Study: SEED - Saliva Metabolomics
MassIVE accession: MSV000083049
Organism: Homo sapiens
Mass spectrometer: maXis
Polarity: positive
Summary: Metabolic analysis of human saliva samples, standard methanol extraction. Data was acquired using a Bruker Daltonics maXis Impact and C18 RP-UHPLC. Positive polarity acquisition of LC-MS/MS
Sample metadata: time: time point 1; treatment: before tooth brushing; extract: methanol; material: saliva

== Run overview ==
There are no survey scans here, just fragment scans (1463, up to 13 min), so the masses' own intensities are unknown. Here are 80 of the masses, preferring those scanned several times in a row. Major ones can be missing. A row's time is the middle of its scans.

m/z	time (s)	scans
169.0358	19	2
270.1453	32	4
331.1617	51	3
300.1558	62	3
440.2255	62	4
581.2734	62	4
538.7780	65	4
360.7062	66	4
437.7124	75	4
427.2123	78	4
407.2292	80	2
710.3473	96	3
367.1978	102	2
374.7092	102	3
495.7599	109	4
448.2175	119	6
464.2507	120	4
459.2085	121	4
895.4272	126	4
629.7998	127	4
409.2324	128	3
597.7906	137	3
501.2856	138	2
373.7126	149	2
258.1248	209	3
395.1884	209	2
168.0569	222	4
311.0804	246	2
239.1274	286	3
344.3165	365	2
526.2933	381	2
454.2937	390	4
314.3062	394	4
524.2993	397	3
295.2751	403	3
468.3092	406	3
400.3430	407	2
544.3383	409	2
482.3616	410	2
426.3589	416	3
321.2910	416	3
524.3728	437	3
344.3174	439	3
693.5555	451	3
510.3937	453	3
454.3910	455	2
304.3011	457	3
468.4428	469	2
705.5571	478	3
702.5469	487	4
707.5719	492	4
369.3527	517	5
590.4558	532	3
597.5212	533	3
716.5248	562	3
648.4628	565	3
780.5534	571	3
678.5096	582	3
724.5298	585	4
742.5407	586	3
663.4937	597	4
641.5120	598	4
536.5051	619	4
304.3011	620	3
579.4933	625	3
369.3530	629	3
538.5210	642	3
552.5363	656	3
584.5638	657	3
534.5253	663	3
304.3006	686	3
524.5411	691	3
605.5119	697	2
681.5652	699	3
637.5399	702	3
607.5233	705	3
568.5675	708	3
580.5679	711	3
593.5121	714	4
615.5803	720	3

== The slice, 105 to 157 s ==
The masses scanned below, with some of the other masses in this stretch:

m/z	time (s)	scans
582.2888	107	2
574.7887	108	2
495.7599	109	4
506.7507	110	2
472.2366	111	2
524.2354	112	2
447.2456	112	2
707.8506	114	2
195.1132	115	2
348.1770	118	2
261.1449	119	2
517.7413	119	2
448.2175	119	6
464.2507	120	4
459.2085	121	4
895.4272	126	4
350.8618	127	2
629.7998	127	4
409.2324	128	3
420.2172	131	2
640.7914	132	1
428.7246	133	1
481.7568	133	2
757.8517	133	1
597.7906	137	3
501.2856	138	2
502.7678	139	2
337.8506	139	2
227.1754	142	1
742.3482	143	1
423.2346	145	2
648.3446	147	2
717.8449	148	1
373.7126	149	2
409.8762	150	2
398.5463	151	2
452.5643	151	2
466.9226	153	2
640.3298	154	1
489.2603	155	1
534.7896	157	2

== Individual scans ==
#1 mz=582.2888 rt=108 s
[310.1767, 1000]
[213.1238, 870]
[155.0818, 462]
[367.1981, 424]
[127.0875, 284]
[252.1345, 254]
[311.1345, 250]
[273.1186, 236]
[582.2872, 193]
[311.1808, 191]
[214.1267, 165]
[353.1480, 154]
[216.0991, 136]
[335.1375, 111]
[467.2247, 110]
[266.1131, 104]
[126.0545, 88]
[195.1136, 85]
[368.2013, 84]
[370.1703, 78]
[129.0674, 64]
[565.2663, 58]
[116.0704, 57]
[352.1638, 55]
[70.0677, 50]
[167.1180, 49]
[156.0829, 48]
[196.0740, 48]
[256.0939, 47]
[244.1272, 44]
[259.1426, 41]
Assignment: Likely formula C25H39N7O9 ([M+H]+, ion C25H40N7O9+).
Ranked candidates for C25H39N7O9 [M+H]+:
  NC(=O)CCC(NC(=O)C(N)CO)C(=O)NCC(=O)N1CCCC1C(=O)N1CCCC1C(=O)N1CCCC1C(=O)O (in silico) (0.22)
  other (0.78)
Peak formulas, by exact mass:
  582.2872 precursor
  467.2247 C20H31N6O7+
  310.1767 C15H24N3O4+
  273.1186 C9H21O9+
  252.1345 C12H18N3O3+
  213.1238 C10H17N2O3+
  195.1136 C10H15N2O2+
  167.1180 C9H15N2O+
  155.0818 C7H11N2O2+
  127.0875 C6H11N2O+
  126.0545 C6H8NO2+
  116.0704 C5H10NO2+

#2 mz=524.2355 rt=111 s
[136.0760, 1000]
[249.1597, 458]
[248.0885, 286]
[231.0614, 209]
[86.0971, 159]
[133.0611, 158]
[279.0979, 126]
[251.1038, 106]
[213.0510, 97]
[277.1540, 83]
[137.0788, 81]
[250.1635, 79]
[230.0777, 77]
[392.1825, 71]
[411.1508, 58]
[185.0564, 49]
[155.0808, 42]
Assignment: Likely formula C23H33N5O9 ([M+H]+, ion C23H34N5O9+). Likely class: Polypeptides.
Peak formulas, by exact mass:
  411.1508 C17H23N4O8+
  392.1825 C19H26N3O6+
  279.0979 C13H15N2O5+
  251.1038 C12H15N2O4+
  249.1597 C14H21N2O2+
  248.0885 C8H14N3O6+
  231.0614 C8H11N2O6+
  230.0777 C8H12N3O5+
  213.0510 C8H9N2O5+
  185.0564 C7H9N2O4+
  136.0760 C8H10NO+
  133.0611 C4H9N2O3+
  86.0971 C5H12N+

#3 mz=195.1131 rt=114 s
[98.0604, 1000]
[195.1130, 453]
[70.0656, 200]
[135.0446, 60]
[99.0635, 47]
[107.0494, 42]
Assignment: Composition C10H15N2O2+; not identified further.
Peak formulas, by exact mass:
  195.1130 precursor
  135.0446 C8H7O2+ (loss of C2H8N2)
  107.0494 C7H7O+ (loss of C3H8N2O)
  98.0604 C5H8NO+ (loss of C5H7NO)
  70.0656 C4H8N+

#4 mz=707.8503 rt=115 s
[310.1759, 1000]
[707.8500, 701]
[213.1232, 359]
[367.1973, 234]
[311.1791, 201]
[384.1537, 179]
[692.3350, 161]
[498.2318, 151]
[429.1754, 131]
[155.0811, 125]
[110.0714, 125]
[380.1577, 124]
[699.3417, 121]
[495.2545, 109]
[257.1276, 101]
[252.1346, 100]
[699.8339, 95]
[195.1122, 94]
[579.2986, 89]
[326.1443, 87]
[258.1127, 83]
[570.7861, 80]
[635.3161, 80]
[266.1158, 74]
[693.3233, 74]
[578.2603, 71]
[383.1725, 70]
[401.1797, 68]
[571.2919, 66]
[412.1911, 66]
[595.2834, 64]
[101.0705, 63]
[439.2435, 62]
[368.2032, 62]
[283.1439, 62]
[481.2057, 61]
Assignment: By mass alone: 110.0714 C5H8N3+, 101.0705 C4H9N2O+. No formula scored well. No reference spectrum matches.

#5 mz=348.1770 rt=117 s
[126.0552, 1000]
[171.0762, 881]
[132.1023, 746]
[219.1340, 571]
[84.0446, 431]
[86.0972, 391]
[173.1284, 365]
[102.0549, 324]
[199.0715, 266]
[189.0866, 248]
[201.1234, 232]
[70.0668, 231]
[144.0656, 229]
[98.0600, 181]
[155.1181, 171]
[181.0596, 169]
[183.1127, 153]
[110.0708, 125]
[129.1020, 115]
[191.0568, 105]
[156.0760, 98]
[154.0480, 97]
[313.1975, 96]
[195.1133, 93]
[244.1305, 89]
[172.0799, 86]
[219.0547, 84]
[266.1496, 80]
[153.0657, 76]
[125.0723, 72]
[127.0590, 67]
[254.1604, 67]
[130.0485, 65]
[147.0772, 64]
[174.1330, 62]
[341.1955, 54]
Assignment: Likely formula C14H25N3O7 ([M+H]+, ion C14H26N3O7+). Likely class: Polypeptides.
Ranked candidates for C14H25N3O7 [M+H]+:
  Glu-Ser-Leu, CC(C)CC(NC(=O)C(CO)NC(=O)C(N)CCC(=O)O)C(=O)O (0.10)
  Glu-Ser-Ile, CCC(C)C(NC(=O)C(CO)NC(=O)C(N)CCC(=O)O)C(=O)O (0.04)
  other (0.86)
Peak formulas, by exact mass:
  266.1496 C13H20N3O3+
  254.1604 C10H24NO6+ (loss of C4H2N2O)
  244.1305 C10H18N3O4+
  219.1340 C9H19N2O4+
  201.1234 C9H17N2O3+
  199.0715 C8H11N2O4+
  195.1133 C10H15N2O2+
  189.0866 C7H13N2O4+
  183.1127 C9H15N2O2+
  173.1284 C8H17N2O2+
  171.0762 C7H11N2O3+
  155.1181 C8H15N2O+
  153.0657 C7H9N2O2+
  147.0772 C5H11N2O3+
  144.0656 C6H10NO3+
  132.1023 C6H14NO2+
  129.1020 C6H13N2O+
  126.0552 C6H8NO2+
  110.0708 C5H8N3+
  102.0549 C4H8NO2+
  98.0600 C5H8NO+
  86.0972 C5H12N+
  84.0446 C4H6NO+

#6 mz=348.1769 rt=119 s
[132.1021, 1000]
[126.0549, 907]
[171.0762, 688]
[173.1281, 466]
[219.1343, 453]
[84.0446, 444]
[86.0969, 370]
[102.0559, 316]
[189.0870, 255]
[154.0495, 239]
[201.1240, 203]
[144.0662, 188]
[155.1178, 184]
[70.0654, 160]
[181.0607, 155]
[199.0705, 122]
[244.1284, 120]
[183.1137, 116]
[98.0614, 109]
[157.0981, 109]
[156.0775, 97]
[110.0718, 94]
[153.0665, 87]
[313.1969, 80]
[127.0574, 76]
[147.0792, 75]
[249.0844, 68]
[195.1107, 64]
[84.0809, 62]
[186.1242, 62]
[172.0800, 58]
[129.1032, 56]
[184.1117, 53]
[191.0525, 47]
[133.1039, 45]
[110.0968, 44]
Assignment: Likely formula C14H25N3O7 ([M+H]+, ion C14H26N3O7+). Likely class: Polypeptides.
Ranked candidates for C14H25N3O7 [M+H]+:
  Glu-Ser-Leu, CC(C)CC(NC(=O)C(CO)NC(=O)C(N)CCC(=O)O)C(=O)O (0.10)
  Glu-Ser-Ile, CCC(C)C(NC(=O)C(CO)NC(=O)C(N)CCC(=O)O)C(=O)O (0.04)
  other (0.86)
Peak formulas, by exact mass:
  219.1343 C9H19N2O4+
  201.1240 C9H17N2O3+
  189.0870 C7H13N2O4+
  186.1242 C8H16N3O2+
  184.1117 C13H14N+
  183.1137 C9H15N2O2+
  181.0607 C8H9N2O3+
  173.1281 C8H17N2O2+
  171.0762 C7H11N2O3+
  157.0981 C7H13N2O2+
  156.0775 C6H10N3O2+
  155.1178 C8H15N2O+
  154.0495 C7H8NO3+
  153.0665 C7H9N2O2+
  144.0662 C6H10NO3+
  132.1021 C6H14NO2+
  129.1032 C6H13N2O+
  126.0549 C6H8NO2+
  110.0968 C7H12N+
  110.0718 C5H8N3+
  102.0559 C4H8NO2+
  86.0969 C5H12N+
  84.0809 C5H10N+
  84.0446 C4H6NO+
  70.0654 C4H8N+

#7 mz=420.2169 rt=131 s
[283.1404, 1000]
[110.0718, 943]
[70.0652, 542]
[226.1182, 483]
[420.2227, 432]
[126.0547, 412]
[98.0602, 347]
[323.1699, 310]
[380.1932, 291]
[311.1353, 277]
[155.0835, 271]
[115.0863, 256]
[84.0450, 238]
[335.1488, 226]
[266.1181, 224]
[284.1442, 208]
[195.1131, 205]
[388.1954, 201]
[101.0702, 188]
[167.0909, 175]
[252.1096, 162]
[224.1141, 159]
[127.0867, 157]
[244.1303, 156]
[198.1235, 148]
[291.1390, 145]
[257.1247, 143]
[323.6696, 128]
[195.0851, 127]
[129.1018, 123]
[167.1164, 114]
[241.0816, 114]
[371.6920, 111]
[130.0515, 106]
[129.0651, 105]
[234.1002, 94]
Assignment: By mass alone: 115.0863 C5H11N2O+, 98.0602 C5H8NO+, 84.0450 C4H6NO+, 70.0652 C4H8N+. Often a marker: 84.0450 (glutamate or glutamine fragment), 70.0652 (proline immonium); isomers are possible. No formula scored well. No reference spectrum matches.

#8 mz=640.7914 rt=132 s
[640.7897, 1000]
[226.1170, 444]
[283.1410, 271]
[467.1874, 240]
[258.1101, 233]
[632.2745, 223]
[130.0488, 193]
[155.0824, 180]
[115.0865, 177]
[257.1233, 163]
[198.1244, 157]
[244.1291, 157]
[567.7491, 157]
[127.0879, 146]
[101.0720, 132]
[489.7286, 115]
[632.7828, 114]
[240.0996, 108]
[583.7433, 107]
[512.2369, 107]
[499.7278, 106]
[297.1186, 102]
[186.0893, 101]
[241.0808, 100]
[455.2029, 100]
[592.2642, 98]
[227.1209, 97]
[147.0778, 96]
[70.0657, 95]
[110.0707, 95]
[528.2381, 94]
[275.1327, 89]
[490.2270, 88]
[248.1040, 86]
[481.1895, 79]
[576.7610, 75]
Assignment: By mass alone: 115.0865 C5H11N2O+, 101.0720 C4H9N2O+, 70.0657 C4H8N+. Often a marker: 70.0657 (proline immonium); isomers are possible. No formula scored well. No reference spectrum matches.

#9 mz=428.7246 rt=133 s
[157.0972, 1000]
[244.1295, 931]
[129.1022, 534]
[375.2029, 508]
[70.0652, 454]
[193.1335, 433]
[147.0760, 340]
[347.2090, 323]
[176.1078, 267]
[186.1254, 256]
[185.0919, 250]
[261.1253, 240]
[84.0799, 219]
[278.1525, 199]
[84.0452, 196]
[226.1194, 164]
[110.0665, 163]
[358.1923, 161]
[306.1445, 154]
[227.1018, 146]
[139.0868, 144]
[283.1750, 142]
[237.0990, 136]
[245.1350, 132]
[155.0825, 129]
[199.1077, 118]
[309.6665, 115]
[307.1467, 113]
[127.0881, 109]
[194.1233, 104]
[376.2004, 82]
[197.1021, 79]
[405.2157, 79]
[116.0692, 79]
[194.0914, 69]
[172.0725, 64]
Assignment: By mass alone: 147.0760 C5H11N2O3+, 84.0452 C4H6NO+, 70.0652 C4H8N+. Often a marker: 84.0452 (glutamate or glutamine fragment), 70.0652 (proline immonium); isomers are possible. No formula scored well. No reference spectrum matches.

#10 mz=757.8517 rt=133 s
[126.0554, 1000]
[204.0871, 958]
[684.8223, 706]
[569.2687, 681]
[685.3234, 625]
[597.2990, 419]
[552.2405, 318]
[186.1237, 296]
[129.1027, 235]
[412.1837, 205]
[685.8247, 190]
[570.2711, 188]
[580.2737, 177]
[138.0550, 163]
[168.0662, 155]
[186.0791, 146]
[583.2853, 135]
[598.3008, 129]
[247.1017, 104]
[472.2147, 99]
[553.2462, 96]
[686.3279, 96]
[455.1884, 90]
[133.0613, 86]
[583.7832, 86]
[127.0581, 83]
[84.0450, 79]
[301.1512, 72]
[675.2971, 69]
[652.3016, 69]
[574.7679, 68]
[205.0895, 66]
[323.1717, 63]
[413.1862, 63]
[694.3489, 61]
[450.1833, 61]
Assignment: By mass alone: 168.0662 C8H10NO3+, 129.1027 C6H13N2O+, 126.0554 C6H8NO2+, 84.0450 C4H6NO+. No formula scored well. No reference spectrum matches.

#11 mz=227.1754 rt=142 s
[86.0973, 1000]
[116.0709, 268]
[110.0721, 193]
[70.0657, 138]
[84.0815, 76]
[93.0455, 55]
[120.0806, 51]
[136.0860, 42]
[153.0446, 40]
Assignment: Composition C12H23N2O2+; not identified further. Likely class: Carboxylic acids and derivatives.
Peak formulas, by exact mass:
  120.0806 C8H10N+
  116.0709 C5H10NO2+
  93.0455 C5H5N2+
  86.0973 C5H12N+
  84.0815 C5H10N+
  70.0657 C4H8N+

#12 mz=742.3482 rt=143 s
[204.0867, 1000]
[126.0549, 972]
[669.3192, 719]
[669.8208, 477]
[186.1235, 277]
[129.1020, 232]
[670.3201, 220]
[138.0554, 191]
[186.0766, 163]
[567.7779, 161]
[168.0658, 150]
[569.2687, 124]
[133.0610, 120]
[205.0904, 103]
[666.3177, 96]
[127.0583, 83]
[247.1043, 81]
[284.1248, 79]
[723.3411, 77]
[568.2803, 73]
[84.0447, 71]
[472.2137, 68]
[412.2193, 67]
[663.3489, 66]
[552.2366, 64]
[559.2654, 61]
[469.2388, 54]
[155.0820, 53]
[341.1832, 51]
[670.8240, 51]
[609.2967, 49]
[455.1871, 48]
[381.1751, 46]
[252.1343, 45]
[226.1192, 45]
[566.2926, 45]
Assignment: By mass alone: 155.0820 C7H11N2O2+, 138.0554 C7H8NO2+, 84.0447 C4H6NO+. No formula scored well. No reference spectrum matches.

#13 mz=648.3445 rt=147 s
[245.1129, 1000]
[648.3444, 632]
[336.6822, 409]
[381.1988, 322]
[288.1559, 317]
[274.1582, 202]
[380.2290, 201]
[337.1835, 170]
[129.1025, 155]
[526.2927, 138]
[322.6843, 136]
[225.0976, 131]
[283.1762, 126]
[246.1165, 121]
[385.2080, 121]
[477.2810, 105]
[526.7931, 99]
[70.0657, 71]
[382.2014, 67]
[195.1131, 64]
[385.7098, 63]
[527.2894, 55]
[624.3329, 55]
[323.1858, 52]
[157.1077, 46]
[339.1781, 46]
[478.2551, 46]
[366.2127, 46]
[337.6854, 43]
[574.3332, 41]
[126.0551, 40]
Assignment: By mass alone: 129.1025 C6H13N2O+, 70.0657 C4H8N+. No formula scored well. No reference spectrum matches.

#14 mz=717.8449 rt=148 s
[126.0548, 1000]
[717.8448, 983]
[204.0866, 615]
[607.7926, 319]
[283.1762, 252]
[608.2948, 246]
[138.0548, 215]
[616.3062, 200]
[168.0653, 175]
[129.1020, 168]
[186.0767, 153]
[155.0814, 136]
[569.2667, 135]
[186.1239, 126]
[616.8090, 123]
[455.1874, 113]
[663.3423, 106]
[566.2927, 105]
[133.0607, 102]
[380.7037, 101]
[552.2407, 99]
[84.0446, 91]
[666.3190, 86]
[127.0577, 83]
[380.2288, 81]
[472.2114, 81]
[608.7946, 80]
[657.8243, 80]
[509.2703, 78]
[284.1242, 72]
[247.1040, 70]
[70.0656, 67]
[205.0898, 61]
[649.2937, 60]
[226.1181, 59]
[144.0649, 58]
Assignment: By mass alone: 84.0446 C4H6NO+, 70.0656 C4H8N+. No formula scored well. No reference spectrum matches.

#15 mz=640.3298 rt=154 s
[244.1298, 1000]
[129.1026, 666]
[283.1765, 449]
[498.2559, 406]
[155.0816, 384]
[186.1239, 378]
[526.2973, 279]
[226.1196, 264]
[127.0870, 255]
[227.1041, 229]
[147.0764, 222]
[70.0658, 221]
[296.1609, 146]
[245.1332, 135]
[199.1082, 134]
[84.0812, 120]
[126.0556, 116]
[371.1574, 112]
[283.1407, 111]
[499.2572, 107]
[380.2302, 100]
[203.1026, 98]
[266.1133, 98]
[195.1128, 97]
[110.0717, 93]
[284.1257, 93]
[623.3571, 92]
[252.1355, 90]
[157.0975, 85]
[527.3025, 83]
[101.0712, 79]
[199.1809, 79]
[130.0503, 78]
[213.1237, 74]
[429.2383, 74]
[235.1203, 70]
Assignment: By mass alone: 157.0975 C7H13N2O2+, 147.0764 C5H11N2O3+, 130.0503 C5H8NO3+, 129.1026 C6H13N2O+, 127.0870 C6H11N2O+, 126.0556 C6H8NO2+, 110.0717 C5H8N3+, 101.0712 C4H9N2O+, 84.0812 C5H10N+, 70.0658 C4H8N+. Often a marker: 70.0658 (proline immonium); isomers are possible. No formula scored well. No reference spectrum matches.

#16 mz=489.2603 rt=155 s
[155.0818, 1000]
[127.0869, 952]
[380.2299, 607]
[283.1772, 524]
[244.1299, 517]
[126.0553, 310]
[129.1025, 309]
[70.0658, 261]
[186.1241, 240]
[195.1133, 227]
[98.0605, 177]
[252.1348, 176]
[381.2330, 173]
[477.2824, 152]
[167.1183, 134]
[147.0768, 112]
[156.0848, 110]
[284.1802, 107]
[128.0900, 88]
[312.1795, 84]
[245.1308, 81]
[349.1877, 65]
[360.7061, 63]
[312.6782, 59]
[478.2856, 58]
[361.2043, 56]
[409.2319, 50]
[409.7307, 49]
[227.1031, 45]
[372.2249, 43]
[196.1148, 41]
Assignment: By mass alone: 167.1183 C9H15N2O+, 155.0818 C7H11N2O2+, 147.0768 C5H11N2O3+, 129.1025 C6H13N2O+, 127.0869 C6H11N2O+, 126.0553 C6H8NO2+, 98.0605 C5H8NO+, 70.0658 C4H8N+. Often a marker: 70.0658 (proline immonium); isomers are possible. No formula scored well. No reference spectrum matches.

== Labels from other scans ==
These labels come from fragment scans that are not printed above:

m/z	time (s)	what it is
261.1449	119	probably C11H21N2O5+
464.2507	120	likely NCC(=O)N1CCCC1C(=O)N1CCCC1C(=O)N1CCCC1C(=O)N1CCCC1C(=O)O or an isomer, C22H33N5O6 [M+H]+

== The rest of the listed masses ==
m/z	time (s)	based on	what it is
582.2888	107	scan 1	probably C25H39N7O9 [M+H]+
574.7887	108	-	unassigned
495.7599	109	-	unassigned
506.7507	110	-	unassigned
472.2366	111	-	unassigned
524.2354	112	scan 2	probably C23H33N5O9 [M+H]+
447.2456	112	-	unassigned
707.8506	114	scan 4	unassigned
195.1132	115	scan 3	C10H15N2O2+
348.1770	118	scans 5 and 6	probably C14H25N3O7 [M+H]+
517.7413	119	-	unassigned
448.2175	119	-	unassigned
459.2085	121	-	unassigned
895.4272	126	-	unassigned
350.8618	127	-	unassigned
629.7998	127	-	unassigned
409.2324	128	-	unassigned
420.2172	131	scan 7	unassigned
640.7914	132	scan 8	unassigned
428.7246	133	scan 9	unassigned
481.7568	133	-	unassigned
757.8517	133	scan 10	unassigned
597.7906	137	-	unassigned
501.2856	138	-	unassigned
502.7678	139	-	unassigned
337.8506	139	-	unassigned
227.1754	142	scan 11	C12H23N2O2+
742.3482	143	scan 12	unassigned
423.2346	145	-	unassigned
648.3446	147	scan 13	unassigned
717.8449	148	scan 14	unassigned
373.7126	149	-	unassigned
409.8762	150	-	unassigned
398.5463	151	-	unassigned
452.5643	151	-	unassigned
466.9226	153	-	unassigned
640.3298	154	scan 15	unassigned
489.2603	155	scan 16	unassigned
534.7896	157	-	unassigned